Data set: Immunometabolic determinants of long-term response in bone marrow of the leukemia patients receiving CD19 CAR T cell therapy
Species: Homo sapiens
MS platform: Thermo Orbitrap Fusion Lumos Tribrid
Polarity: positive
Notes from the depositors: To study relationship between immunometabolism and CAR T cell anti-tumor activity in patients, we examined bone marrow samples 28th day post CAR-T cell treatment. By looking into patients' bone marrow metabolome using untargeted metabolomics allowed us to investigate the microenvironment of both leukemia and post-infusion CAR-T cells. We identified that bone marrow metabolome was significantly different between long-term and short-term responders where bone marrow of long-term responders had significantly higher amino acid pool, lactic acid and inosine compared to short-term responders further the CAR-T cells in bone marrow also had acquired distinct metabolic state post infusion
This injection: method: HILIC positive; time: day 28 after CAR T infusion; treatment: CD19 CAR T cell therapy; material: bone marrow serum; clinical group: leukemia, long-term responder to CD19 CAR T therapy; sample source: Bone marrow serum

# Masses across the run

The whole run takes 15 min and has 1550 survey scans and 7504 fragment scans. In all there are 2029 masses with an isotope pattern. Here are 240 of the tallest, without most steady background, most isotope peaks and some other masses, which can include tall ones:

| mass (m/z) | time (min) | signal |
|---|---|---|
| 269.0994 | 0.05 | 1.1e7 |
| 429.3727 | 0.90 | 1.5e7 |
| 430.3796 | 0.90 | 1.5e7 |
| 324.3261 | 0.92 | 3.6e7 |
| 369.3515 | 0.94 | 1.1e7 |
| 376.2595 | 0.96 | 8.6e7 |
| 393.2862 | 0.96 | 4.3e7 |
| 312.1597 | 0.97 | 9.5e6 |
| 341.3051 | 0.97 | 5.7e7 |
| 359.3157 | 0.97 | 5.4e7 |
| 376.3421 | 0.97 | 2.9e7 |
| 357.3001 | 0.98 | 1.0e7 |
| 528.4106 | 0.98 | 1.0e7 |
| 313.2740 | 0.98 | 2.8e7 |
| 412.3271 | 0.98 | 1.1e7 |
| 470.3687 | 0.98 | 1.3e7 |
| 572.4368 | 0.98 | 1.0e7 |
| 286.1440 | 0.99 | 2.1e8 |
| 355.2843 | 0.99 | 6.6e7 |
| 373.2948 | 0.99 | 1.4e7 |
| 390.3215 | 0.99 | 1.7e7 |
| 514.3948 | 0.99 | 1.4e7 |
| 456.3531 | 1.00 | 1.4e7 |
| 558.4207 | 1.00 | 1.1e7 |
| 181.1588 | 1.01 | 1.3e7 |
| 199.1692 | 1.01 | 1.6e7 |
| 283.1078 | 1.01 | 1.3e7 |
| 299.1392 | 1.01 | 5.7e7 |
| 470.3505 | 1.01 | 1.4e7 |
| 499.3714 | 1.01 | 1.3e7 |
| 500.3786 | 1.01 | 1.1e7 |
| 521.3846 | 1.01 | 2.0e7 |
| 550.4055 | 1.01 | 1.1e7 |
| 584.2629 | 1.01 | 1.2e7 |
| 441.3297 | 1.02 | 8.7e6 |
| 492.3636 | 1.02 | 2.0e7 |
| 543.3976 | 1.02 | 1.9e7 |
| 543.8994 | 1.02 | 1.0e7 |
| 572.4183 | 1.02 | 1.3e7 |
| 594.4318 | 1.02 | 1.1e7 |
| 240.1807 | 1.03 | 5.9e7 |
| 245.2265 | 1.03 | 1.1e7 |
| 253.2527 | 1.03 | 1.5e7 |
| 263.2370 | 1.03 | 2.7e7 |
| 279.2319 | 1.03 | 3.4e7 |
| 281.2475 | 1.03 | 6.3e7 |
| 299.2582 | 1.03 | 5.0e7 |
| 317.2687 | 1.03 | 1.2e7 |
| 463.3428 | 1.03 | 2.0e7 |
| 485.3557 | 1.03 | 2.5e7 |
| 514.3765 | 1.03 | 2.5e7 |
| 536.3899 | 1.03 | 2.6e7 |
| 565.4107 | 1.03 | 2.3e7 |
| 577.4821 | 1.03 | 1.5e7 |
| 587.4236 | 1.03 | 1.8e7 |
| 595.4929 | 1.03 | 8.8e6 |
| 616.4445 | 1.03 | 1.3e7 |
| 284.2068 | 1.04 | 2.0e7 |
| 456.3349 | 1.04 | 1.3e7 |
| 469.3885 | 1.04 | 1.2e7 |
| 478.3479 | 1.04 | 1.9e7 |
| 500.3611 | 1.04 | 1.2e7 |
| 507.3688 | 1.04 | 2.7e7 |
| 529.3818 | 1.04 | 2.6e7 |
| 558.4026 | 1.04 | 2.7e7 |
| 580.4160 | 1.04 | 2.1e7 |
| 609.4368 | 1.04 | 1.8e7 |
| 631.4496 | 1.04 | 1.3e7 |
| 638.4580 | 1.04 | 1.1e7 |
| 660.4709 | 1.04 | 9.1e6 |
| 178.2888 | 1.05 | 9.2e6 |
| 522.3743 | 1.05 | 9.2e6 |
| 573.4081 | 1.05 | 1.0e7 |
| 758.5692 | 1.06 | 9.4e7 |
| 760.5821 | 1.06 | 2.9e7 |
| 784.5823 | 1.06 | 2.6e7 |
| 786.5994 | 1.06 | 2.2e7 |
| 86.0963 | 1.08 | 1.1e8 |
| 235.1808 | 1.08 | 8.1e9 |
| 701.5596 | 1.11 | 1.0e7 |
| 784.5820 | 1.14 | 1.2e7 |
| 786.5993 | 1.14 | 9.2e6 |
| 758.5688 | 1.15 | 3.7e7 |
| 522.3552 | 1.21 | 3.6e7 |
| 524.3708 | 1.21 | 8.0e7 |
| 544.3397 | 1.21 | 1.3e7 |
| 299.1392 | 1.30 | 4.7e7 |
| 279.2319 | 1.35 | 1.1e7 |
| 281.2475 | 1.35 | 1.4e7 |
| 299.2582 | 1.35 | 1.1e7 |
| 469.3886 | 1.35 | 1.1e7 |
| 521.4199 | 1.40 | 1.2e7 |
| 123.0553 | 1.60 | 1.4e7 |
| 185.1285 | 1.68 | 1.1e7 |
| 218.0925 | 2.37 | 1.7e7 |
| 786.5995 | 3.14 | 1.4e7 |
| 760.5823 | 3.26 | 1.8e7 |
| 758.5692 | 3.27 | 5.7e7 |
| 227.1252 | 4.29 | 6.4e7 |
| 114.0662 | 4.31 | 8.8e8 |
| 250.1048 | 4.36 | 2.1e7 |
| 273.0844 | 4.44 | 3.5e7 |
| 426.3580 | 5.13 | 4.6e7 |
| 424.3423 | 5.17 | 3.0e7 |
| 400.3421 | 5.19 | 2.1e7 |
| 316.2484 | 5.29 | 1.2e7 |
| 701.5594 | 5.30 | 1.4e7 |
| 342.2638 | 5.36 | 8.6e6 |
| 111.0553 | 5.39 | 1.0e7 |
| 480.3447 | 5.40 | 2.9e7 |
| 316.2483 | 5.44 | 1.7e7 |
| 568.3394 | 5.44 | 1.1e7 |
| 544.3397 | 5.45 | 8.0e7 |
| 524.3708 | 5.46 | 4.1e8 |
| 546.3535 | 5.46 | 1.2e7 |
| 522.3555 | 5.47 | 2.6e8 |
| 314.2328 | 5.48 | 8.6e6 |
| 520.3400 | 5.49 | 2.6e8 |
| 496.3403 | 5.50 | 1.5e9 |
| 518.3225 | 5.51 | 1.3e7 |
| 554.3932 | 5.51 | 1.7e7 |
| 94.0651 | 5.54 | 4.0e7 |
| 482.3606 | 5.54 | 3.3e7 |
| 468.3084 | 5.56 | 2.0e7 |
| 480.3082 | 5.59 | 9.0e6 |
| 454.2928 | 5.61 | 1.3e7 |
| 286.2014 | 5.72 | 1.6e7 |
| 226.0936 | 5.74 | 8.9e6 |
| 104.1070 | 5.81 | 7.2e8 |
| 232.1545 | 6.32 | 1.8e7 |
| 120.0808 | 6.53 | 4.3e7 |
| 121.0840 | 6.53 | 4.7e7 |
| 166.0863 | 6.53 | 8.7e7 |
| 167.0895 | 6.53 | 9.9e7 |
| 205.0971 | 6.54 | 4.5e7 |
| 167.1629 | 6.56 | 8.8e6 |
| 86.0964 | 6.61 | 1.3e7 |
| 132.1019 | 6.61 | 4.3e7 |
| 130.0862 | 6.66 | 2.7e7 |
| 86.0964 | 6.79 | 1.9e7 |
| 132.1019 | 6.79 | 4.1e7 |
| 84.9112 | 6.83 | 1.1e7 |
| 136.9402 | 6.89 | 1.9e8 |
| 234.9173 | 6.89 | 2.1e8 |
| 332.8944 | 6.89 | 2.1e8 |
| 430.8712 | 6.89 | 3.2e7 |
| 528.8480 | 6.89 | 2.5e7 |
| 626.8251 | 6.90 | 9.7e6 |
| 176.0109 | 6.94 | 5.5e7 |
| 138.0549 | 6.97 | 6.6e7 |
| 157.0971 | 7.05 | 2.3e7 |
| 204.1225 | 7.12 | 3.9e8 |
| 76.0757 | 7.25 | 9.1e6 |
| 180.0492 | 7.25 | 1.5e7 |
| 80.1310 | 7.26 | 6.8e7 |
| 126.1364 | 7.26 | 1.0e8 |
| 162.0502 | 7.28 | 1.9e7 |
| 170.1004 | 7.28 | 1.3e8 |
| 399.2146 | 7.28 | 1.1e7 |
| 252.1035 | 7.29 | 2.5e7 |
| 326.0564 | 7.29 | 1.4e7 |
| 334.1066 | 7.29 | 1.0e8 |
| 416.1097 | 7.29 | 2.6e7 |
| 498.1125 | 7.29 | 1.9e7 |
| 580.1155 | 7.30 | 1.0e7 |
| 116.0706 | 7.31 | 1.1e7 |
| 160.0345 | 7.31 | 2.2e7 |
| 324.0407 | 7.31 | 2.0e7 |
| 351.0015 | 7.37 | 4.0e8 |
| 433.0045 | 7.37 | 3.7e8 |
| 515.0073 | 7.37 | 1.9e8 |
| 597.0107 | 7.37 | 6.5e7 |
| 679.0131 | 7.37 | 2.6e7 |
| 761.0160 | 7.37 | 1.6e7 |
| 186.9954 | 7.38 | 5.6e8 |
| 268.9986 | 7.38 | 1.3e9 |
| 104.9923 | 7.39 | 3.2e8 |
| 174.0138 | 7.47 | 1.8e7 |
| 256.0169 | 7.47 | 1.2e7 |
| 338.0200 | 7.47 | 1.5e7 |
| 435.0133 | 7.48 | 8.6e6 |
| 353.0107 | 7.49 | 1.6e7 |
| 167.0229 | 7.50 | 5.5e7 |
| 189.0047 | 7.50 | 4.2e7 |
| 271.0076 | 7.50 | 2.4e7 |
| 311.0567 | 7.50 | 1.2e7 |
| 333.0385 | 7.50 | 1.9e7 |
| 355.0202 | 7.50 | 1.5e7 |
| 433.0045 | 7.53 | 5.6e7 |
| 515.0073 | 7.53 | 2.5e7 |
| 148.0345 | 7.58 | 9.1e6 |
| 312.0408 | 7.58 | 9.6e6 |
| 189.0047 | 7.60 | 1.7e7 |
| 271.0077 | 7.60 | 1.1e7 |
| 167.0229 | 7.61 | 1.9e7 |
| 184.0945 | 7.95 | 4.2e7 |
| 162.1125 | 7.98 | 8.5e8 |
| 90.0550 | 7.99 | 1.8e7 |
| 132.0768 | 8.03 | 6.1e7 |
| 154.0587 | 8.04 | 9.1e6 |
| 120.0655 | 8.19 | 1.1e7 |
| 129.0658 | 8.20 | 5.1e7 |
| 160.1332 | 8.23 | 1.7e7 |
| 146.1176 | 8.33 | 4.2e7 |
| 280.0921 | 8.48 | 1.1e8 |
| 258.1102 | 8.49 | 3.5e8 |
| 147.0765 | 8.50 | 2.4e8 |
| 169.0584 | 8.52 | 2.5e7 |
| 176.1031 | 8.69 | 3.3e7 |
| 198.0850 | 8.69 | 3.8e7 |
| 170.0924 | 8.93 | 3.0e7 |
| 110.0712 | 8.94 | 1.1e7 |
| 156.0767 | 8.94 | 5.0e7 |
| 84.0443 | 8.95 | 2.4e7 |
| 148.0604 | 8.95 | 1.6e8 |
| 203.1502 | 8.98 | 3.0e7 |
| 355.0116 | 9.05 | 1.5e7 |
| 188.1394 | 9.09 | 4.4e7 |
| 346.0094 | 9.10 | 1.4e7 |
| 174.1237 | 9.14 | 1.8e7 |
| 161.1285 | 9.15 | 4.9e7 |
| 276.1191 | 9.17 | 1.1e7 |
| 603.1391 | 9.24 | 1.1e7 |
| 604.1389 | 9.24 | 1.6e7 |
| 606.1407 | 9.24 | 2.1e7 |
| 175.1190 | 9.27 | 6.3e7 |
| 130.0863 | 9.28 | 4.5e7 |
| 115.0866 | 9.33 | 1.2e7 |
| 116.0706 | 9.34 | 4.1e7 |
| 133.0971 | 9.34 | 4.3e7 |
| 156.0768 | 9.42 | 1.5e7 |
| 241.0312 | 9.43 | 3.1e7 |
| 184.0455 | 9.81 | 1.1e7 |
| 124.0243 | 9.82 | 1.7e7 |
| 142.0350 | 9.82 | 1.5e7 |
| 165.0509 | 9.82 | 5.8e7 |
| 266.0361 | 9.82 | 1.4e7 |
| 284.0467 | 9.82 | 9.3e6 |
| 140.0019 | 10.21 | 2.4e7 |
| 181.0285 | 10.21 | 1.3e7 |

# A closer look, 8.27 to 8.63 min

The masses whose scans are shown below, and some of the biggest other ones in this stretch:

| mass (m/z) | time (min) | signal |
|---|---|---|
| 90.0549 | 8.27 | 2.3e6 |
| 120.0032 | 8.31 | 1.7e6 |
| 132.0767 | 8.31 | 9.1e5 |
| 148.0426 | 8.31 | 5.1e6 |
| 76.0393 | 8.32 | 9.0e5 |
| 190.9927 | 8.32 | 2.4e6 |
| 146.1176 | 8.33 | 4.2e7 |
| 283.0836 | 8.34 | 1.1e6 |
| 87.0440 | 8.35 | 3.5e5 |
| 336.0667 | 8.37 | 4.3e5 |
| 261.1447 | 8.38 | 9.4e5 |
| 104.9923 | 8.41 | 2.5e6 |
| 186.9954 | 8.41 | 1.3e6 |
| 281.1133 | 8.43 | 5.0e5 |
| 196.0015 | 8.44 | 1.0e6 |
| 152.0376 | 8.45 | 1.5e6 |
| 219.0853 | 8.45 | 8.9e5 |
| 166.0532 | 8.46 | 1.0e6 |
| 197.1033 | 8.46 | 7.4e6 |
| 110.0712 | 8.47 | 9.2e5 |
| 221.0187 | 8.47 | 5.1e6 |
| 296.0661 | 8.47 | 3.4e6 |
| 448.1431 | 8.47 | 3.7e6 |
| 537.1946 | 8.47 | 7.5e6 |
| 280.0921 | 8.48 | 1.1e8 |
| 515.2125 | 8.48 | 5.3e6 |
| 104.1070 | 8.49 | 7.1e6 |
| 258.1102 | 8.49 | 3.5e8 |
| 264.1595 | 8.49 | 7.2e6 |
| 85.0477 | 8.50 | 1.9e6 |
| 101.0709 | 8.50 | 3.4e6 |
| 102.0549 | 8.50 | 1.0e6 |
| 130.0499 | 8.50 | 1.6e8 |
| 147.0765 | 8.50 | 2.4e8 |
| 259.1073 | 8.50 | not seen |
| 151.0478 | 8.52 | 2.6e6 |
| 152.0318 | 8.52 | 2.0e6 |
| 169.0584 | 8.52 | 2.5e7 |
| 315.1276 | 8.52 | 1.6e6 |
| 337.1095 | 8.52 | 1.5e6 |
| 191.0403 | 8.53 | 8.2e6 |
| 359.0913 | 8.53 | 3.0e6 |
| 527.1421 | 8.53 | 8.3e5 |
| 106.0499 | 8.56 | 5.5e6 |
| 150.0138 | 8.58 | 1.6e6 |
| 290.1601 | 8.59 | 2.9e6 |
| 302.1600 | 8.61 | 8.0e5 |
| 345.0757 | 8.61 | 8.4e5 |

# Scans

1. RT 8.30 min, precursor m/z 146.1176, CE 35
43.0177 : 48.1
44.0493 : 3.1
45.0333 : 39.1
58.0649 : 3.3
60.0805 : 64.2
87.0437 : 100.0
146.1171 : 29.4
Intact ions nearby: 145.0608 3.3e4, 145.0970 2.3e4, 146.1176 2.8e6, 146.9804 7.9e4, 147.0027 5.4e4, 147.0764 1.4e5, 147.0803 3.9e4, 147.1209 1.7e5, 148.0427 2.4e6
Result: Ion C7H16NO2+, likely [M]+ of C7H16NO2; structure open.
Peak formulas, by exact mass: 43.0177 C2H3O+; 45.0333 C2H5O+; 60.0805 C3H10N+ loss of C4H6O2; 87.0437 C4H7O2+ loss of C3H9N; 146.1171 C7H16NO2+ (precursor)
Candidates for C7H16NO2 [M]+, with the chance of each: Deoxycarnitine, C[N+](C)(C)CCCC(=O)O: 0.37; Acetylcholine, CC(=O)OCC[N+](C)(C)C: 0.10; other: 0.53

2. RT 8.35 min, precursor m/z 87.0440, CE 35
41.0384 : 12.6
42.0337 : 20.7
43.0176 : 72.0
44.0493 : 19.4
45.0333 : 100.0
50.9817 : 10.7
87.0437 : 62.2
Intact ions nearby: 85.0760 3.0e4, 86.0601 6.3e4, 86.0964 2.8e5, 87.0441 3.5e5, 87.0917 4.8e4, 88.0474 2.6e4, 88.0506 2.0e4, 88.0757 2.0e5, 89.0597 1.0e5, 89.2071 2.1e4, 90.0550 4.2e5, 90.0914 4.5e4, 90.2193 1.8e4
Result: Composition C4H7O2+; not identified further.
Peak formulas, by exact mass: 41.0384 C3H5+ loss of CH2O2; 43.0176 C2H3O+ loss of C2H4O; 45.0333 C2H5O+ loss of C2H2O; 87.0437 C4H7O2+ (precursor)
Candidates for C4H8O3 [M+H-H2O]+, with the chance of each: 3-hydroxybutyric acid, CC(O)CC(=O)O: 0.22; other: 0.78

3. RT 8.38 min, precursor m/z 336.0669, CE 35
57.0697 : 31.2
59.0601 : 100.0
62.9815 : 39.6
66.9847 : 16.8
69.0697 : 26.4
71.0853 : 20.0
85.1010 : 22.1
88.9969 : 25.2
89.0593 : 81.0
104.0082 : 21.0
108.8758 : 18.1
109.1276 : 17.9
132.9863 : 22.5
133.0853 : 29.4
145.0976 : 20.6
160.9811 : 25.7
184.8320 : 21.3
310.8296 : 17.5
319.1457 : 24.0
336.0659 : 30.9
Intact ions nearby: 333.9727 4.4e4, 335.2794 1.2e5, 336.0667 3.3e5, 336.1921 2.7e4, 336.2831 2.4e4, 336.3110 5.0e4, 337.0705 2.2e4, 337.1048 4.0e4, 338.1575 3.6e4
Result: Neutral losses: C8H13NO5 to 132.9863. Low-mass fragments fit 133.0853 C6H13O3+, 89.0593 C4H9O2+, 85.1010 C6H13+, 71.0853 C5H11+, 69.0697 C5H9+, 59.0601 C2H7N2+, 57.0697 C4H9+. Possible markers: 133.0853 (polyethylene glycol unit), 89.0593 (polyethylene glycol unit). No confident formula. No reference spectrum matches.

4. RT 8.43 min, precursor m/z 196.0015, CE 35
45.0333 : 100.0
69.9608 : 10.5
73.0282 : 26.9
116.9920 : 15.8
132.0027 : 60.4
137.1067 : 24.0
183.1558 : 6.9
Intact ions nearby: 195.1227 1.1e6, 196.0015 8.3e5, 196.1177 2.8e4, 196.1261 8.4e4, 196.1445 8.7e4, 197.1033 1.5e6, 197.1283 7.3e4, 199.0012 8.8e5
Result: Low-mass fragments fit 73.0282 C3H5O2+, 45.0333 C2H5O+. No confident formula. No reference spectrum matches.

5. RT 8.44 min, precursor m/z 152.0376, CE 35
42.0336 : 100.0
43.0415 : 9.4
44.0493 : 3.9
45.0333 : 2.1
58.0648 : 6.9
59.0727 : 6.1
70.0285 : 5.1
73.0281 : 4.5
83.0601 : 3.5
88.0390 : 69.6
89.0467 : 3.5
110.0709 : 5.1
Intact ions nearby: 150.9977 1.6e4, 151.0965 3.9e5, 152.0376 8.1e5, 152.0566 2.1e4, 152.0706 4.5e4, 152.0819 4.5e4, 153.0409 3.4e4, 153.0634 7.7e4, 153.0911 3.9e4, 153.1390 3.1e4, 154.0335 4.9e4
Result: [M+H]+ of C4H9NO3S, probably S-Methyl-cysteine sulfoxide, C[S+]([O-])CC(N)C(=O)O. Class: Carboxylic acids and derivatives.
Peak formulas, by exact mass: 42.0336 C2H4N+; 58.0648 C3H8N+ loss of CH2O3S; 70.0285 C3H4NO+; 73.0281 C3H5O2+ loss of CH5NOS; 88.0390 C3H6NO2+ loss of CH4OS
Candidates for C4H9NO3S [M+H]+, with the chance of each: S-Methyl-cysteine sulfoxide, C[S+]([O-])CC(N)C(=O)O: 0.73; other: 0.27

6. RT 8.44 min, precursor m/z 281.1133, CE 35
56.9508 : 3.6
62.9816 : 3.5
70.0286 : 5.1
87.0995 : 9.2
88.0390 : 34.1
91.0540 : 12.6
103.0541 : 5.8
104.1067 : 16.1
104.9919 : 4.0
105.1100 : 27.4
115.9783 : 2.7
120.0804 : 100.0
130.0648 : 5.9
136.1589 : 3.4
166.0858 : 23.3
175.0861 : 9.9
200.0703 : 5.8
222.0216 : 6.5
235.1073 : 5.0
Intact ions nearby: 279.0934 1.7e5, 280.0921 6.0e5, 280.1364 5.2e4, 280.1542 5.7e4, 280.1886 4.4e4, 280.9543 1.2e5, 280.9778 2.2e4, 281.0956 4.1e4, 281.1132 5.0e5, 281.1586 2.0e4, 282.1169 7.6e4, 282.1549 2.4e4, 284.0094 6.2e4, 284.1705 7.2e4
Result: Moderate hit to Asp-Phe, NC(CC(=O)O)C(O)=NC(Cc1ccccc1)C(=O)O; C13H16N2O5 as [M+H]+. The formula is firmer than the structure.
Peak formulas, by exact mass: 70.0286 C3H4NO+; 88.0390 C3H6NO2+; 91.0540 C7H7+; 103.0541 C8H7+; 120.0804 C8H10N+; 130.0648 C9H8N+; 166.0858 C9H12NO2+; 175.0861 C10H11N2O+; 200.0703 C12H10NO2+; 235.1073 C12H15N2O3+ loss of CH2O2

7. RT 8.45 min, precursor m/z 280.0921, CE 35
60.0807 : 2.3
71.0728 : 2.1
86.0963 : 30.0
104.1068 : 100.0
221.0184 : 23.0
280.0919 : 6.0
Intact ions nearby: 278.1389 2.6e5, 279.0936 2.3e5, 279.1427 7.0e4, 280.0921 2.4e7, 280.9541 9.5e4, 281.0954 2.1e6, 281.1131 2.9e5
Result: Putatively Glycero-3-phosphocholine (C8H20NO6P, [M+Na]+): C[N+](C)(C)CCOP(=O)([O-])OCC(O)CO Isomers are not excluded.
Peak formulas, by exact mass: 60.0807 C3H10N+ protonated trimethylamine; 86.0963 C5H12N+; 104.1068 C5H14NO+ choline; 221.0184 C5H11NaO6P+ (piece *CCOP(=O)([O-])OCC(O)CO); 280.0919 C8H20NNaO6P+ (precursor)

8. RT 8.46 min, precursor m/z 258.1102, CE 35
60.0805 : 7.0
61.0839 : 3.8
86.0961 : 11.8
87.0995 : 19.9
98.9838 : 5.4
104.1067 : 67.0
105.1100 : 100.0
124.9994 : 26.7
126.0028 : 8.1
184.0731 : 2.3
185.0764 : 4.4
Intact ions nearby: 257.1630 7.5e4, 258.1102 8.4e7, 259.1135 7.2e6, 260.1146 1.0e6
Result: Elutes with scan 7, and together they fit one molecule, C8H20NO6P, as [M+Na]+ there and [M+H]+ here. That would make the ion C8H21NO6P+.

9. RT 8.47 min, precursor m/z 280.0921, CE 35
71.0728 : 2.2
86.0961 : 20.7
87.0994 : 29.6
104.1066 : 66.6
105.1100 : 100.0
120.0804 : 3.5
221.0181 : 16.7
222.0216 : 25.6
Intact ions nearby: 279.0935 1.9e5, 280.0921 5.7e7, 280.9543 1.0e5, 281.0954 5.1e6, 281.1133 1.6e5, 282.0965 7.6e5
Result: Composition C8H20NNaO6P+; not identified further. Some main peaks are unassigned, so the spectrum may be mixed.

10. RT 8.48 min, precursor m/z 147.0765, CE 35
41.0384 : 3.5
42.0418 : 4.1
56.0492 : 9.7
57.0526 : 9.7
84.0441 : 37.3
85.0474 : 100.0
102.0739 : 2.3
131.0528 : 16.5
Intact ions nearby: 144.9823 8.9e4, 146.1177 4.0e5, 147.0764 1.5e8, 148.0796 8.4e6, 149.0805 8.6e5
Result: Composition C5H11N2O3+; not identified further. Some main peaks are unassigned, so the spectrum may be mixed.

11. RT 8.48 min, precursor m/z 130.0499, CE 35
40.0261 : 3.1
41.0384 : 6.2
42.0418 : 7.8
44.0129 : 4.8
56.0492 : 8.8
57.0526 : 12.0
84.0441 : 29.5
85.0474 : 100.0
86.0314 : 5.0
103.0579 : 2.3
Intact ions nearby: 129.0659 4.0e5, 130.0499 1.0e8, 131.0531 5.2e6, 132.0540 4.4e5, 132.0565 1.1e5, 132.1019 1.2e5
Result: Appears at about the same time as scan 10, and together they fit one molecule, C5H10N2O3, as [M+H]+ there and [M+H-NH3]+ here. That would make the ion C5H8NO3+.

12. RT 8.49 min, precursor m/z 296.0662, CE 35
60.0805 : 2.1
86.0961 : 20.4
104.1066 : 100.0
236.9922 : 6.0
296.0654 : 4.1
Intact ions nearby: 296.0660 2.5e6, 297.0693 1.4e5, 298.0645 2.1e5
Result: Comes out with scan 7, and together they fit one molecule, C8H20NO6P, as [M+Na]+ there and [M+K]+ here. [M+K]+ of C8H20NO6P, probably Glycero-3-phosphocholine, C[N+](C)(C)CCOP(=O)([O-])OCC(O)CO. Class: Glycerophospholipids.
Peak formulas, by exact mass: 86.0961 C5H12N+; 104.1066 C5H14NO+ choline; 236.9922 C5H11KO6P+ (piece *CCOP(=O)([O-])OCC(O)CO); 296.0654 C8H20KNO6P+ (precursor)
Candidates for C8H20NO6P [M+K]+, with the chance of each: Glycero-3-phosphocholine, C[N+](C)(C)CCOP(=O)([O-])OCC(O)CO: 0.87; other: 0.13

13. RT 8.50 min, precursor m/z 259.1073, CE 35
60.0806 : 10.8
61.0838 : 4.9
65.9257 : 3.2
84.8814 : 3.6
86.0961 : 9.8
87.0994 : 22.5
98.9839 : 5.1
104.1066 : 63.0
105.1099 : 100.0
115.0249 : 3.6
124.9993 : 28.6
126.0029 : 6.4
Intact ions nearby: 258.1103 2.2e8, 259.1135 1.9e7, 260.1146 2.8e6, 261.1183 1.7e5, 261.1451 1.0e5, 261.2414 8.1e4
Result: Low-mass fragments fit 104.1066 C5H14NO+, 60.0806 C3H10N+. Possible markers: 104.1066 (choline). No confident formula. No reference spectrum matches.

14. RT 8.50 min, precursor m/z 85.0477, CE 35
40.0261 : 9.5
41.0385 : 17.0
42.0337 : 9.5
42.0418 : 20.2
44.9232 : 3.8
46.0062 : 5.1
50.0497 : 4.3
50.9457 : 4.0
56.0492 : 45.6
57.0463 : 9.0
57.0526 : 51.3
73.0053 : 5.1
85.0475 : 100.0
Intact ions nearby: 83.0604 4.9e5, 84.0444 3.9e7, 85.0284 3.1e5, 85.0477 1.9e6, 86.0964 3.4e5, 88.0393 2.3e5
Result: Composition C4H6NO+; not identified further. The selected precursor is its M+1 isotope peak.

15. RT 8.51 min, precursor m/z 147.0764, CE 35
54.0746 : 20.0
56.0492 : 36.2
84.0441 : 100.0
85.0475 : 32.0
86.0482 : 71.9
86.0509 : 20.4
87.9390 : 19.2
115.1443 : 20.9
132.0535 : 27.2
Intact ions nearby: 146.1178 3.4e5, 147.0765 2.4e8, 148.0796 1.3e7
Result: [M+H]+ of C5H10N2O3, probably Glutamine, NC(=O)CCC(N)C(=O)O.

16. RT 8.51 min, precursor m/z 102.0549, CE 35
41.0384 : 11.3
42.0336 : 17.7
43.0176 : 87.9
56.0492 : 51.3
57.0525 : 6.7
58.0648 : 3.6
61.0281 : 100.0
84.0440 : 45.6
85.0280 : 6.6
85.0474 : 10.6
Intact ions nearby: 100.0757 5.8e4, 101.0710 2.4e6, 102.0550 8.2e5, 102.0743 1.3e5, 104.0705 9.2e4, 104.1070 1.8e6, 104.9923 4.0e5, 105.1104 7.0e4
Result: Composition C4H8NO2+; not identified further.
Peak formulas, by exact mass: 41.0384 C3H5+ loss of CH3NO2; 42.0336 C2H4N+ loss of C2H4O2; 43.0176 C2H3O+ loss of C2H5NO; 56.0492 C3H6N+ loss of CH2O2; 61.0281 C2H5O2+ loss of C2H3N; 84.0440 C4H6NO+ loss of H2O; 85.0280 C4H5O2+ loss of NH3

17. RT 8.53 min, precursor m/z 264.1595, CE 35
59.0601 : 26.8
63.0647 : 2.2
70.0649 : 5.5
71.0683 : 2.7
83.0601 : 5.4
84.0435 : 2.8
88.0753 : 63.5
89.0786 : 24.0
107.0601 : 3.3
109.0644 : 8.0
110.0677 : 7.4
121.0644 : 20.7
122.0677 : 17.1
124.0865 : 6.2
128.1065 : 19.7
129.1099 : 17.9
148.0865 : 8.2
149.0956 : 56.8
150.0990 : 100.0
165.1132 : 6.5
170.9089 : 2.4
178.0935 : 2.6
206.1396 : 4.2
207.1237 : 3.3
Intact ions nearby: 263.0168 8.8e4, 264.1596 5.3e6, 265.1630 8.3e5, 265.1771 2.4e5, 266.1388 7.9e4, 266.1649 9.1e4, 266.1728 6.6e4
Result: Ion C15H22NO3+, likely [M+H]+ of C15H21NO3; structure open. Some main peaks are unassigned, so the spectrum may be mixed.

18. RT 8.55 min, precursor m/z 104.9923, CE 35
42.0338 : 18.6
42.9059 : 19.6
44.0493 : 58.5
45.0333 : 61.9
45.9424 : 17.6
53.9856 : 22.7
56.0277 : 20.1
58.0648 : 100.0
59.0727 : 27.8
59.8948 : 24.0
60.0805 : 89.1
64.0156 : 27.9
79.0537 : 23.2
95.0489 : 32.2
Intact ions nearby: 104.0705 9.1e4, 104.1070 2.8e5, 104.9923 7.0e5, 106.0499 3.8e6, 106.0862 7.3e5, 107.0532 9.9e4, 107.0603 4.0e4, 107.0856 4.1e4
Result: No confident formula. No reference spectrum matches.

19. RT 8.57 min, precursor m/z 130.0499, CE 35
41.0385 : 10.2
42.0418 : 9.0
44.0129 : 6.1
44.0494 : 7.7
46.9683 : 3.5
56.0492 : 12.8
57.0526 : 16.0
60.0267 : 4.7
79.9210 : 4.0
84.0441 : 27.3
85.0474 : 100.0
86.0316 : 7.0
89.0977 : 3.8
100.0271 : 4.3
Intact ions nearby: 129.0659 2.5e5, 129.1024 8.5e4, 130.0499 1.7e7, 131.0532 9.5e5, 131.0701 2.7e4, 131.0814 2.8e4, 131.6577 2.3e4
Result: Appears at about the same time as scan 15, and the two masses fit one molecule, C5H10N2O3, as [M+H]+ there and [M+H-NH3]+ here. That would make the ion C5H8NO3+.

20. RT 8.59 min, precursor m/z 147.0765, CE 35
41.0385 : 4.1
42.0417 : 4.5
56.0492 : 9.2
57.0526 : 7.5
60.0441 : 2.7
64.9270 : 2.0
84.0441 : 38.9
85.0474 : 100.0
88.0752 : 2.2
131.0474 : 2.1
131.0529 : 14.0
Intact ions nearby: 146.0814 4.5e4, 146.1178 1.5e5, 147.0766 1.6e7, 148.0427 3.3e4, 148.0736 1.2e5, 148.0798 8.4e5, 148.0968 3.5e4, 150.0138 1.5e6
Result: Composition C5H11N2O3+; not identified further. Some main peaks are unassigned, so the spectrum may be mixed.

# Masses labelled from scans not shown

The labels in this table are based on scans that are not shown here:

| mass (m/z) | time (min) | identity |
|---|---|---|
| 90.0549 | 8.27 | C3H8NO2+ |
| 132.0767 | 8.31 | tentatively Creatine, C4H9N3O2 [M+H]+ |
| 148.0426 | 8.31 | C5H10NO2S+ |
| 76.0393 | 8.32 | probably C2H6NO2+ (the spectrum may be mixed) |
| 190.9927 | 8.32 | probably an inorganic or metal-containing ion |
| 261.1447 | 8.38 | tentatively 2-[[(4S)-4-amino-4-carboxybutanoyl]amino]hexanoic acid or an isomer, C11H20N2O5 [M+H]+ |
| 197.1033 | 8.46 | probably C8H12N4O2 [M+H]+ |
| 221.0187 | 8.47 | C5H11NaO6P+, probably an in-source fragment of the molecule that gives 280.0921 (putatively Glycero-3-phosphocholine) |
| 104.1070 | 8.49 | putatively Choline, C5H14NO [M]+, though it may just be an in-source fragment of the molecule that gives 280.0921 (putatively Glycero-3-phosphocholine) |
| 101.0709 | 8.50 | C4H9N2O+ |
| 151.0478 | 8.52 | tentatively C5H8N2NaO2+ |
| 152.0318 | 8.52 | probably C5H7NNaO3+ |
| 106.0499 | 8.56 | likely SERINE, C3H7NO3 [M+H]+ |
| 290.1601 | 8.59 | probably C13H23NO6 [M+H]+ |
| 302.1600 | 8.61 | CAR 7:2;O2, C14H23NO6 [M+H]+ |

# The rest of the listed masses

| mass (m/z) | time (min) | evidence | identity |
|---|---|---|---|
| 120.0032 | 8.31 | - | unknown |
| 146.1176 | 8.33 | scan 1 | probably C7H16NO2 [M]+ |
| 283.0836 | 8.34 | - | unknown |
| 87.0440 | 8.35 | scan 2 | C4H7O2+ |
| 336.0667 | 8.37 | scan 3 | unknown |
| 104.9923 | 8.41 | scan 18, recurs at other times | unknown (perhaps background, or a peak's tail) |
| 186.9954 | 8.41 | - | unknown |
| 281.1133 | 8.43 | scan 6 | tentatively Asp-Phe or an isomer, C13H16N2O5 [M+H]+ |
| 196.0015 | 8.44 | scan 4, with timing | probably [M+2Na-H]+ of the molecule that gives 152.0376 (likely S-Methyl-cysteine sulfoxide) |
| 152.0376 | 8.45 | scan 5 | likely S-Methyl-cysteine sulfoxide, C4H9NO3S [M+H]+ |
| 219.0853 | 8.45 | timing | probably [M+Na]+ of the molecule that gives 197.1033 (C8H12N4O2) |
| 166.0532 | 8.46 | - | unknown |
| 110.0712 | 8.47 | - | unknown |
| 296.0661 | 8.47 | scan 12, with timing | probably [M+K]+ of the molecule that gives 280.0921 (putatively Glycero-3-phosphocholine) |
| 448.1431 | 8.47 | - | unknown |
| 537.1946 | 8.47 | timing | probably [2M+Na]+ of the molecule that gives 280.0921 (putatively Glycero-3-phosphocholine) |
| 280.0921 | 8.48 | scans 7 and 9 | putatively Glycero-3-phosphocholine, C8H20NO6P [M+Na]+ |
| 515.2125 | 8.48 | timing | probably [2M+H]+ of the molecule that gives 280.0921 (putatively Glycero-3-phosphocholine) |
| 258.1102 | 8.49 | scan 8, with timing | probably [M+H]+ of the molecule that gives 280.0921 (putatively Glycero-3-phosphocholine) |
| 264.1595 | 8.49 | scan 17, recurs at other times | probably C15H21NO3 [M+H]+ (the spectrum may be mixed) (perhaps background, or a peak's tail) |
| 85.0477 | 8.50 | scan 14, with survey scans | probably an isotope peak of 84.0444 |
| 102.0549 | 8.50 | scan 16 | C4H8NO2+ |
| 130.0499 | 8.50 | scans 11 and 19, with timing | probably [M+H-NH3]+ of the molecule that gives 147.0765 (likely Glutamine) |
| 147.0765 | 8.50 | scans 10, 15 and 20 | likely Glutamine, C5H10N2O3 [M+H]+ |
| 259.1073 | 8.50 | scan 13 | unknown |
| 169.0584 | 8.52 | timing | probably [M+Na]+ of the molecule that gives 147.0765 (likely Glutamine) |
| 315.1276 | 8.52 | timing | probably [2M+Na]+ of the molecule that gives 147.0765 (likely Glutamine) |
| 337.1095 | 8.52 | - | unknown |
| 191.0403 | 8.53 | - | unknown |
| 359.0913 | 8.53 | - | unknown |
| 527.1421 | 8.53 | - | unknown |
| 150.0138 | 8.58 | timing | probably [M+2Na-H]+ of the molecule that gives 106.0499 (likely SERINE) |
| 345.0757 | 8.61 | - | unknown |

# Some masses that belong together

- At 8.45 min, 2 masses probably come from one molecule, likely S-Methyl-cysteine sulfoxide (C4H9NO3S): 152.0376 [M+H]+ and 196.0015 [M+2Na-H]+.
- At 8.46 min, 2 masses probably come from one molecule, C8H12N4O2: 197.1033 [M+H]+ and 219.0853 [M+Na]+.
- At 8.48 min, 6 masses probably come from one molecule, putatively Glycero-3-phosphocholine (C8H20NO6P): 280.0921 [M+Na]+, 258.1102 [M+H]+, 296.0661 [M+K]+, 515.2125 [2M+H]+, 537.1946 [2M+Na]+ and 221.0187 fragment.
- At 8.50 min, 4 masses probably come from one molecule, likely Glutamine (C5H10N2O3): 147.0765 [M+H]+, 169.0584 [M+Na]+, 315.1276 [2M+Na]+ and 130.0499 [M+H-NH3]+.
- At 8.56 min, 2 masses probably come from one molecule, likely SERINE (C3H7NO3): 106.0499 [M+H]+ and 150.0138 [M+2Na-H]+.